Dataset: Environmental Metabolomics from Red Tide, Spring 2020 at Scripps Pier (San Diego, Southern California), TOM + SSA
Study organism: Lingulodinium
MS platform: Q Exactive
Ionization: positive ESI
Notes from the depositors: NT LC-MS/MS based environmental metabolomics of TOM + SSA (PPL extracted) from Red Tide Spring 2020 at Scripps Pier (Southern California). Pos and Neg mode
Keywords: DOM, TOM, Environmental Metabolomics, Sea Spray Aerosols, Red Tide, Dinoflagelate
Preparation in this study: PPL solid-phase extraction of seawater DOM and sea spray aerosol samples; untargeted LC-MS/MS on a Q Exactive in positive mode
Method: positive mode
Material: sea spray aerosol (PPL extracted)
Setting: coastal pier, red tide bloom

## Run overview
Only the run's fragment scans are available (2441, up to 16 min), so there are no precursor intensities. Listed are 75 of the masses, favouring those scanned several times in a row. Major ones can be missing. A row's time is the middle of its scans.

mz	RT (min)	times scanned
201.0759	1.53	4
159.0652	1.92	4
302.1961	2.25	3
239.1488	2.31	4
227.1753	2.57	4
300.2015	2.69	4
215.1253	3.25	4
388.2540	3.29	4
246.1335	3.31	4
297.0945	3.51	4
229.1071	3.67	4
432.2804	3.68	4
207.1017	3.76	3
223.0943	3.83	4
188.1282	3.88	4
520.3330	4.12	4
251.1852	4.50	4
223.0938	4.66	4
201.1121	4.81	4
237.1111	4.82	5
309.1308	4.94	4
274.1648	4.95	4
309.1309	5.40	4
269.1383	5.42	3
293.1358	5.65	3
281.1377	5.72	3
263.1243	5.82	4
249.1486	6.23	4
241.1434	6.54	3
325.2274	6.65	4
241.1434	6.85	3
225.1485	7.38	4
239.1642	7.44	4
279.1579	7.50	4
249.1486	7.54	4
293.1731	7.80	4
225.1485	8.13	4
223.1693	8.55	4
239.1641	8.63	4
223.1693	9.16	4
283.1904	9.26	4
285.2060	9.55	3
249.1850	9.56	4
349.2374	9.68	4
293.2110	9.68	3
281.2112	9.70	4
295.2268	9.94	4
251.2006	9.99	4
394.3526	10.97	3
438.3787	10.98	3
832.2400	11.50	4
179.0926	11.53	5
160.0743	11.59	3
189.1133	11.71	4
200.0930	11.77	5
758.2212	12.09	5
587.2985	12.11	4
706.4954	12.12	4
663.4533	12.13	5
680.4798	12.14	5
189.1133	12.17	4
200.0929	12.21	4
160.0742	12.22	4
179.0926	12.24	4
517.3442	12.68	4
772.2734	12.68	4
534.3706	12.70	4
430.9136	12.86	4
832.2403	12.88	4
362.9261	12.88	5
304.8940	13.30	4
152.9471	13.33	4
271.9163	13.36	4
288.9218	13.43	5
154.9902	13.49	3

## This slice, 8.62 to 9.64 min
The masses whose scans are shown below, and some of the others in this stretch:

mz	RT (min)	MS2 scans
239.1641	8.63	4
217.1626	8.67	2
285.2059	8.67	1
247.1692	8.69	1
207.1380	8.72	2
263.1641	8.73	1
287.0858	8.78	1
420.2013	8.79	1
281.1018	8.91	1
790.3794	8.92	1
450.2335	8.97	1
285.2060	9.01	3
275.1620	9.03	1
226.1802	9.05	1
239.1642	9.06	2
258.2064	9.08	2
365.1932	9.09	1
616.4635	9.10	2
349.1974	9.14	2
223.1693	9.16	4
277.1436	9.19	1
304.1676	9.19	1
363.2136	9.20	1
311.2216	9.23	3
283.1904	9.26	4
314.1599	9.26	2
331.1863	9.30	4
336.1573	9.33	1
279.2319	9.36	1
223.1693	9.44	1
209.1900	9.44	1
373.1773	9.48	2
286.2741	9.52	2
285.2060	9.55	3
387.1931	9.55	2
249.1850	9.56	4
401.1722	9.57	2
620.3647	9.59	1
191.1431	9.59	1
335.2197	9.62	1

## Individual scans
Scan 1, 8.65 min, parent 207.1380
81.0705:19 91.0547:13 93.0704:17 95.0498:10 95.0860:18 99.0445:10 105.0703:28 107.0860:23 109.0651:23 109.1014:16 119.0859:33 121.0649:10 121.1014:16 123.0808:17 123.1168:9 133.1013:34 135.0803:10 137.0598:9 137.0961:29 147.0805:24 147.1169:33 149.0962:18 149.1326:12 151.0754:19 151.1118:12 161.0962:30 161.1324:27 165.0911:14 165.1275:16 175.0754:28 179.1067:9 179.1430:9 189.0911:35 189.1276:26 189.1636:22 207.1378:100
The ion is C13H19O2+. Estimated probability 0.99.
Fragment ions:
- 81.0705 C6H9+
- 91.0547 C7H7+
- 93.0704 C7H9+
- 95.0498 C6H7O+
- 95.0860 C7H11+
- 99.0445 C5H7O2+
- 105.0703 C8H9+
- 107.0860 C8H11+
- 109.0651 C7H9O+ (C6H10O lost)
- 109.1014 C8H13+ (C5H6O2 lost)
- 119.0859 C9H11+ (C4H8O2 lost)
- 121.0649 C8H9O+ (C5H10O lost)
- 123.1168 C9H15+ (C4H4O2 lost)
- 137.0598 C8H9O2+ (C5H10 lost)
- 147.0805 C10H11O+ (C3H8O lost)
- 147.1169 C11H15+ (C2H4O2 lost)
- 149.1326 C11H17+ (C2H2O2 lost)
- 151.0754 C9H11O2+ (C4H8 lost)
- 151.1118 C10H15O+ (C3H4O lost)
- 161.0962 C11H13O+ (C2H6O lost)
- 161.1324 C12H17+ (CH2O2 lost)
- 165.0911 C10H13O2+ (C3H6 lost)
- 165.1275 C11H17O+ (C2H2O lost)
- 179.1067 C11H15O2+ (C2H4 lost)
- 179.1430 C12H19O+ (CO lost)
- 189.1276 C13H17O+ (H2O lost)
- 207.1378 C13H19O2+ precursor

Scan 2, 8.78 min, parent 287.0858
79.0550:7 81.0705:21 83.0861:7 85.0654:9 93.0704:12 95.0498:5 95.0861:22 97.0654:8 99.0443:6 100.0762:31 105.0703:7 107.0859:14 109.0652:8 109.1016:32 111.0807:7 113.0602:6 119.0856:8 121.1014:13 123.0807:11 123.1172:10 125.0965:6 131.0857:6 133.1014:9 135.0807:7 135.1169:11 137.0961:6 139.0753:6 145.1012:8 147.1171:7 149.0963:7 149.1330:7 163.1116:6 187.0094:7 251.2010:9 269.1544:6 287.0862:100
Small ions: 145.1012 C11H13+, 131.0857 C10H11+, 119.0856 C9H11+, 109.0652 C7H9O+, 107.0859 C8H11+, 105.0703 C8H9+, 100.0762 C5H10NO+, 99.0443 C5H7O2+, 95.0861 C7H11+, 95.0498 C6H7O+, 93.0704 C7H9+, 85.0654 C5H9O+, 83.0861 C6H11+, 81.0705 C6H9+, 79.0550 C6H7+.

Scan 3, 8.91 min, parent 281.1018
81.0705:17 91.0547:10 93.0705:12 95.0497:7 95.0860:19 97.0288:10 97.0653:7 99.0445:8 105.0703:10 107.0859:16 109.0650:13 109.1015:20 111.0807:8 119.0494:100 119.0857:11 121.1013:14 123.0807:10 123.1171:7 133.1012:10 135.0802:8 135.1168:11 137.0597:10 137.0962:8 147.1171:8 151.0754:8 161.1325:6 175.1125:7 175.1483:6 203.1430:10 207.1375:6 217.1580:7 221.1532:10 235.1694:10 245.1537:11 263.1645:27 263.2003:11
C14H17O6+; most likely C14H16O6 as [M+H]+. No structure assigned. Estimated probability 0.73.
Fragment ions:
- 81.0705 C6H9+
- 91.0547 C7H7+
- 93.0705 C7H9+
- 95.0497 C6H7O+
- 95.0860 C7H11+
- 97.0288 C5H5O2+
- 97.0653 C6H9O+
- 99.0445 C5H7O2+
- 105.0703 C8H9+
- 107.0859 C8H11+
- 109.0650 C7H9O+
- 109.1015 C8H13+
- 111.0807 C7H11O+
- 119.0494 C8H7O+
- 119.0857 C9H11+
- 135.1168 C10H15+
- 137.0597 C8H9O2+
- 147.1171 C11H15+
- 151.0754 C9H11O2+
- 175.1125 C12H15O+

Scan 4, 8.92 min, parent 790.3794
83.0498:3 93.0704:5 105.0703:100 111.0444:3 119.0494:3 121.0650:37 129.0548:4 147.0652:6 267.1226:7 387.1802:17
C44H56NO12+; most likely C22H26O6 as [2M+NH4]+. No structure assigned. Another ion of the same compound would help confirm this. Estimated probability 0.83.
Fragment ions:
- 93.0704 C7H9+
- 105.0703 C8H9+
- 121.0650 C8H9O+
- 129.0548 C6H9O3+
- 147.0652 C6H11O4+
- 267.1226 C14H19O5+

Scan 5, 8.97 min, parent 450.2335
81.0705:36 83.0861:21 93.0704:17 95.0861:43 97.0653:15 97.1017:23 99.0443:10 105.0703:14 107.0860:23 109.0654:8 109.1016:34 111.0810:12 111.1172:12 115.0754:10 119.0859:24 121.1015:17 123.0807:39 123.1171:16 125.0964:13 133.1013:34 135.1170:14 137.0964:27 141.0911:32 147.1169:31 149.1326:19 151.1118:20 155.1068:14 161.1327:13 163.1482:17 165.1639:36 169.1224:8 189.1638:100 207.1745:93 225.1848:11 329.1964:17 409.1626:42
Ion formula probably C20H36NO10+. Estimated probability 0.65.
Fragment ions:
- 81.0705 C6H9+
- 83.0861 C6H11+
- 93.0704 C7H9+
- 95.0861 C7H11+
- 97.0653 C6H9O+
- 97.1017 C7H13+
- 99.0443 C5H7O2+
- 105.0703 C8H9+
- 107.0860 C8H11+
- 109.0654 C7H9O+
- 109.1016 C8H13+
- 111.0810 C7H11O+
- 111.1172 C8H15+
- 115.0754 C6H11O2+
- 119.0859 C9H11+
- 123.1171 C9H15+
- 125.0964 C8H13O+
- 135.1170 C10H15+
- 141.0911 C8H13O2+
- 147.1169 C11H15+
- 149.1326 C11H17+
- 151.1118 C10H15O+
- 155.1068 C9H15O2+
- 161.1327 C12H17+
- 163.1482 C12H19+
- 165.1639 C12H21+
- 169.1224 C10H17O2+
- 189.1638 C14H21+
- 207.1745 C14H23O+
- 225.1848 C14H25O2+
- 329.1964 C17H29O6+

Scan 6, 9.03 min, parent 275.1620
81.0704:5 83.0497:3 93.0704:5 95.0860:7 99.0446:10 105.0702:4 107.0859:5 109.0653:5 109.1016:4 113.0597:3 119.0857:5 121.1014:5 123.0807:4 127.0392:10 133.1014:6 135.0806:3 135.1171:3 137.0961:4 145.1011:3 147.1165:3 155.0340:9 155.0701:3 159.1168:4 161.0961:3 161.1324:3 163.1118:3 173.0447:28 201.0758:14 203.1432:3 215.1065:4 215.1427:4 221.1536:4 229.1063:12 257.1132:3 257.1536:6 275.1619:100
C15H24NaO3+; most likely C15H24O3 as [M+Na]+. No structure assigned. Another ion of the same compound would help confirm this. Estimated probability 0.88.
Fragment ions:
- 81.0704 C6H9+
- 83.0497 C5H7O+
- 93.0704 C7H9+
- 95.0860 C7H11+
- 99.0446 C5H7O2+
- 105.0702 C8H9+
- 107.0859 C8H11+
- 109.0653 C7H9O+
- 109.1016 C8H13+
- 113.0597 C6H9O2+
- 119.0857 C9H11+
- 127.0392 C6H7O3+
- 135.1171 C10H15+
- 145.1011 C11H13+
- 147.1165 C11H15+
- 155.0701 C8H11O3+
- 159.1168 C12H15+
- 161.0961 C11H13O+
- 161.1324 C12H17+
- 163.1118 C11H15O+
- 203.1432 C14H19O+
- 221.1536 C14H21O2+ (CH3NaO lost)
- 275.1619 C15H24NaO3+ precursor

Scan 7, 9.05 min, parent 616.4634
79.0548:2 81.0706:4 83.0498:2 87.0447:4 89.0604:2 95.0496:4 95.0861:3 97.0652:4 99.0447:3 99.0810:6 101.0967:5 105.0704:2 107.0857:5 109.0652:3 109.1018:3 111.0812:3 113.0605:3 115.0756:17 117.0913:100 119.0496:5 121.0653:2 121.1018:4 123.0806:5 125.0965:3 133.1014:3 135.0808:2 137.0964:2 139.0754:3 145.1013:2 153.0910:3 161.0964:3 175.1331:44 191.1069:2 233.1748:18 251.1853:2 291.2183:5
[M+NH4]+ of C30H62O11; best candidate, uncertain: PPG (10), CC(O)COC(C)COC(C)COC(C)COC(C)COC(C)COC(C)COC(C)COC(C)COC(C)CO. Estimated probability 0.67.
Chance of each structure for C30H62O11 [M+NH4]+:
- PPG (10), CC(O)COC(C)COC(C)COC(C)COC(C)COC(C)COC(C)COC(C)COC(C)COC(C)CO, p=0.67
- CC(O)COC(C)COC(C)COC(C)COC(C)COCC(C)OCC(C)OCC(C)OCC(C)OCC(C)O, p=0.07
- none of these, p=0.26
Fragment ions:
- 97.0652 C6H9O+
- 99.0810 C6H11O+
- 101.0967 C6H13O+
- 107.0857 C8H11+
- 115.0756 C6H11O2+
- 117.0913 C6H13O2+
- 119.0496 C8H7O+
- 175.1331 C9H19O3+
- 233.1748 C12H25O4+
- 291.2183 C15H31O5+

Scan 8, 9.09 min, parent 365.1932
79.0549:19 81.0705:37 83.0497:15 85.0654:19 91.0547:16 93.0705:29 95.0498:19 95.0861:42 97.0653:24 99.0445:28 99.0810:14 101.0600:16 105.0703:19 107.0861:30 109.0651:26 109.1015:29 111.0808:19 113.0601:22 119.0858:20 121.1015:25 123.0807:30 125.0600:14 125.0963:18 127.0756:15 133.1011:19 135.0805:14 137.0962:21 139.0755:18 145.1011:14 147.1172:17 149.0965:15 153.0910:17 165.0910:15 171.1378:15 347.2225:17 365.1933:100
Ion formula probably C18H30NaO6+. The call may need more than this one scan. Estimated probability 0.66.
Fragment ions:
- 79.0549 C6H7+
- 81.0705 C6H9+
- 83.0497 C5H7O+
- 85.0654 C5H9O+
- 91.0547 C7H7+
- 93.0705 C7H9+
- 95.0498 C6H7O+
- 95.0861 C7H11+
- 97.0653 C6H9O+
- 99.0445 C5H7O2+
- 99.0810 C6H11O+
- 101.0600 C5H9O2+
- 105.0703 C8H9+
- 107.0861 C8H11+
- 109.0651 C7H9O+
- 109.1015 C8H13+
- 111.0808 C7H11O+
- 113.0601 C6H9O2+
- 119.0858 C9H11+
- 125.0600 C7H9O2+
- 125.0963 C8H13O+
- 127.0756 C7H11O2+
- 139.0755 C8H11O2+
- 145.1011 C11H13+
- 147.1172 C11H15+
- 153.0910 C9H13O2+
- 165.0910 C10H13O2+
- 171.1378 C10H19O2+
- 365.1933 C18H30NaO6+ precursor

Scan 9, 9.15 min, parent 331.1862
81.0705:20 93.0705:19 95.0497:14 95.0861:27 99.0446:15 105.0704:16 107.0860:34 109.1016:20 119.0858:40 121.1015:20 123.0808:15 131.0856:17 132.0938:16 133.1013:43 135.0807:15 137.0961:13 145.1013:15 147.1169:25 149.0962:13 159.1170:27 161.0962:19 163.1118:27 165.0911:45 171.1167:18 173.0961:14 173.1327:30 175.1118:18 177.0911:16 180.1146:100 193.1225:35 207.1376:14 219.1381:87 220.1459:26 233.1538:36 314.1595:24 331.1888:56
Ion formula probably C15H27N2O6+. Another ion of the same compound would help confirm this. Estimated probability 0.75.
Fragment ions:
- 81.0705 C6H9+
- 93.0705 C7H9+
- 95.0497 C6H7O+
- 95.0861 C7H11+
- 99.0446 C5H7O2+
- 105.0704 C8H9+
- 107.0860 C8H11+
- 109.1016 C8H13+
- 119.0858 C9H11+
- 131.0856 C10H11+
- 132.0938 C10H12+•
- 145.1013 C11H13+
- 147.1169 C11H15+
- 159.1170 C12H15+
- 161.0962 C11H13O+
- 163.1118 C11H15O+
- 165.0911 C10H13O2+
- 171.1167 C13H15+
- 173.0961 C12H13O+
- 173.1327 C13H17+
- 175.1118 C12H15O+
- 177.0911 C11H13O2+
- 180.1146 C11H16O2+•
- 193.1225 C12H17O2+
- 219.1381 C14H19O2+
- 220.1459 C14H20O2+•
- 331.1888 C15H27N2O6+ precursor

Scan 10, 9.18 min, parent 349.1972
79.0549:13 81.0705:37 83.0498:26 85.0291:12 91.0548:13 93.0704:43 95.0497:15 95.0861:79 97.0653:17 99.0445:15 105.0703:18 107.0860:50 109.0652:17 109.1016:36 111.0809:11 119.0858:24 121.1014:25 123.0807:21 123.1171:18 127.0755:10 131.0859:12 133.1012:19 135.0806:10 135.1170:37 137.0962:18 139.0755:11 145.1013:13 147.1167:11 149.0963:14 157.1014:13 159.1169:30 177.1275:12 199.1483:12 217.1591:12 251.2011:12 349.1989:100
Small ions: 159.1169 C12H15+, 157.1014 C12H13+, 145.1013 C11H13+, 135.1170 C10H15+, 131.0859 C10H11+, 127.0755 C7H11O2+, 123.1171 C9H15+, 119.0858 C9H11+, 111.0809 C7H11O+, 109.1016 C8H13+, 109.0652 C7H9O+, 107.0860 C8H11+, 105.0703 C8H9+, 99.0445 C5H7O2+, 97.0653 C6H9O+, 95.0861 C7H11+, 95.0497 C6H7O+, 93.0704 C7H9+, 91.0548 C7H7+, 85.0291 C4H5O2+, 83.0498 C5H7O+, 81.0705 C6H9+, 79.0549 C6H7+. Commonly read as 91.0548 (benzyl or tropylium), though other structures fit.

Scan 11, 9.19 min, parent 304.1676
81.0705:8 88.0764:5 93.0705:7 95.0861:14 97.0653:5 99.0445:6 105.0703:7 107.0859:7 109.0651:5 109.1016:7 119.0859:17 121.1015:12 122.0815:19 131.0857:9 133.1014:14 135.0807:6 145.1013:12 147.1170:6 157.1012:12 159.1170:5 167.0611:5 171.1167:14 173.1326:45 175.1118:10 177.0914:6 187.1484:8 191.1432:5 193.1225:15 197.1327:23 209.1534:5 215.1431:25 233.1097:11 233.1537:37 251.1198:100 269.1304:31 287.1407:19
Mass differences fit H2O + NH3 to 269.1304. Small ions: 173.1326 C13H17+, 159.1170 C12H15+, 157.1012 C12H13+, 147.1170 C11H15+, 145.1013 C11H13+, 131.0857 C10H11+, 122.0815 C4H12NO3+, 119.0859 C9H11+, 109.1016 C8H13+, 107.0859 C8H11+, 105.0703 C8H9+, 99.0445 C5H7O2+, 97.0653 C6H9O+, 95.0861 C7H11+, 93.0705 C7H9+, 88.0764 C4H10NO+, 81.0705 C6H9+.

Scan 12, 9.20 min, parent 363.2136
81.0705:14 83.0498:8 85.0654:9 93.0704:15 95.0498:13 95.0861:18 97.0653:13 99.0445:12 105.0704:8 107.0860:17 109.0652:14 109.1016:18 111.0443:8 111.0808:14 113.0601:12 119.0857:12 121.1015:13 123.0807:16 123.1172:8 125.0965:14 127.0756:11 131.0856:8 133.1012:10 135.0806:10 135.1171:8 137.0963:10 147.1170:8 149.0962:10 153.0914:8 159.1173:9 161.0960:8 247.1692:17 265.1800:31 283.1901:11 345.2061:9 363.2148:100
Small ions: 159.1173 C12H15+, 153.0914 C9H13O2+, 147.1170 C11H15+, 135.1171 C10H15+, 131.0856 C10H11+, 127.0756 C7H11O2+, 125.0965 C8H13O+, 123.1172 C9H15+, 119.0857 C9H11+, 113.0601 C6H9O2+, 111.0808 C7H11O+, 111.0443 C6H7O2+, 109.1016 C8H13+, 109.0652 C7H9O+, 107.0860 C8H11+, 105.0704 C8H9+, 99.0445 C5H7O2+, 97.0653 C6H9O+, 95.0861 C7H11+, 95.0498 C6H7O+, 93.0704 C7H9+, 85.0654 C5H9O+, 83.0498 C5H7O+, 81.0705 C6H9+.

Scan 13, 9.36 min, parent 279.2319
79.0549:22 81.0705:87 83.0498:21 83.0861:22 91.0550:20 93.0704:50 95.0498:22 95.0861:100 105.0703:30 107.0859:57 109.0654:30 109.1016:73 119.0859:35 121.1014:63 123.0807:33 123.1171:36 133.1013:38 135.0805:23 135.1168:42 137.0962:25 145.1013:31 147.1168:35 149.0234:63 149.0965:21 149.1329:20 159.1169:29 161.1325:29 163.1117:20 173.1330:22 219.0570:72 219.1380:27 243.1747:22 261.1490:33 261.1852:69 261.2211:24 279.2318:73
The ion is C18H31O2+. Estimated probability 1.00.
Fragment ions:
- 79.0549 C6H7+
- 81.0705 C6H9+
- 83.0498 C5H7O+
- 83.0861 C6H11+
- 91.0550 C7H7+
- 93.0704 C7H9+
- 95.0498 C6H7O+
- 95.0861 C7H11+
- 105.0703 C8H9+
- 107.0859 C8H11+
- 109.0654 C7H9O+
- 109.1016 C8H13+
- 119.0859 C9H11+
- 123.1171 C9H15+
- 135.1168 C10H15+
- 145.1013 C11H13+
- 147.1168 C11H15+
- 149.1329 C11H17+
- 161.1325 C12H17+
- 163.1117 C11H15O+
- 261.2211 C18H29O+ (H2O lost)
- 279.2318 C18H31O2+ precursor

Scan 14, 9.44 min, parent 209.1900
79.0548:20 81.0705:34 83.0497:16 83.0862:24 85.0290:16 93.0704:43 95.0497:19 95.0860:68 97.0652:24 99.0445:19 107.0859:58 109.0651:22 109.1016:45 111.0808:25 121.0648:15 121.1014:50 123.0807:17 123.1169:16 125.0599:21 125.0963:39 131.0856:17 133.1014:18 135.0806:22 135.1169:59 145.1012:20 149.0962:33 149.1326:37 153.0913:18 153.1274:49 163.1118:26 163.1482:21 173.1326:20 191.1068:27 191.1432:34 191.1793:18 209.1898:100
The ion is C14H25O+. Estimated probability 1.00.
Fragment ions:
- 79.0548 C6H7+
- 81.0705 C6H9+
- 83.0497 C5H7O+
- 83.0862 C6H11+
- 93.0704 C7H9+
- 95.0497 C6H7O+
- 95.0860 C7H11+
- 97.0652 C6H9O+
- 107.0859 C8H11+
- 109.0651 C7H9O+
- 109.1016 C8H13+
- 111.0808 C7H11O+ (C7H14 lost)
- 123.1169 C9H15+ (C5H10O lost)
- 125.0963 C8H13O+ (C6H12 lost)
- 135.1169 C10H15+ (C4H10O lost)
- 149.1326 C11H17+ (C3H8O lost)
- 153.1274 C10H17O+ (C4H8 lost)
- 163.1482 C12H19+ (C2H6O lost)
- 191.1793 C14H23+ (H2O lost)
- 209.1898 C14H25O+ precursor

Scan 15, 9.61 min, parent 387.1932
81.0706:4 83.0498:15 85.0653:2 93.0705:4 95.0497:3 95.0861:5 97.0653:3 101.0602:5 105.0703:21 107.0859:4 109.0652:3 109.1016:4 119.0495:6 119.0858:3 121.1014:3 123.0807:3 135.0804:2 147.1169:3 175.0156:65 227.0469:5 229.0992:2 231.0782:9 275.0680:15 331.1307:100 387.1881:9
The ion is C21H32KO4+. Another ion of the same compound would help confirm this. Estimated probability 0.91.
Fragment ions:
- 81.0706 C6H9+
- 83.0498 C5H7O+
- 93.0705 C7H9+
- 95.0861 C7H11+
- 101.0602 C5H9O2+
- 105.0703 C8H9+
- 119.0495 C8H7O+
- 175.0156 C8H8KO2+
- 227.0469 C12H12KO2+
- 231.0782 C12H16KO2+
- 275.0680 C13H16KO4+
- 331.1307 C17H24KO4+ (C4H8 lost)

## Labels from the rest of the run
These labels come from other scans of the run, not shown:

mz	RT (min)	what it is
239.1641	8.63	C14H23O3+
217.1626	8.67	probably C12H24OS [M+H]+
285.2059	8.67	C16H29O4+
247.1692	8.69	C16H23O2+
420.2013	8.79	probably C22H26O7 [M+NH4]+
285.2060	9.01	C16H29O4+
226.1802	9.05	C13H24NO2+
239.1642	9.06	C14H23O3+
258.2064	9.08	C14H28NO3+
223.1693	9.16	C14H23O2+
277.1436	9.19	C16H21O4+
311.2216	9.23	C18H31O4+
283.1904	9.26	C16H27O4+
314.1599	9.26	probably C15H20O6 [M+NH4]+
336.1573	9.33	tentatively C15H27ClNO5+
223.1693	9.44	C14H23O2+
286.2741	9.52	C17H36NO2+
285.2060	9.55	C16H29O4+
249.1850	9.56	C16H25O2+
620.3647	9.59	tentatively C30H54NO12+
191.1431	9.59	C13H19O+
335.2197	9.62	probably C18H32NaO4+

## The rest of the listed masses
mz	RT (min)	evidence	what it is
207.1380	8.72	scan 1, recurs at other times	C13H19O2+ (perhaps background, or a peak's tail)
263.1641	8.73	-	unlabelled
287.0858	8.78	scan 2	unlabelled
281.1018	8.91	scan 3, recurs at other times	probably C14H16O6 [M+H]+ (perhaps background, or a peak's tail)
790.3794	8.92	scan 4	probably C22H26O6 [2M+NH4]+
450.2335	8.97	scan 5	tentatively C20H36NO10+
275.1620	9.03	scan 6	probably C15H24O3 [M+Na]+
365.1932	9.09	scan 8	tentatively C18H30NaO6+
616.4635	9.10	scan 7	tentatively PPG (10), C30H62O11 [M+NH4]+, usually a lab contaminant
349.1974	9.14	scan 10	unlabelled
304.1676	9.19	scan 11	unlabelled
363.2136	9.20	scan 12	unlabelled
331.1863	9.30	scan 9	tentatively C15H27N2O6+
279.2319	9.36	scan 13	C18H31O2+
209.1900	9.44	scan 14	C14H25O+
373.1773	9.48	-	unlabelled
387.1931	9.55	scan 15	probably C21H32KO4+
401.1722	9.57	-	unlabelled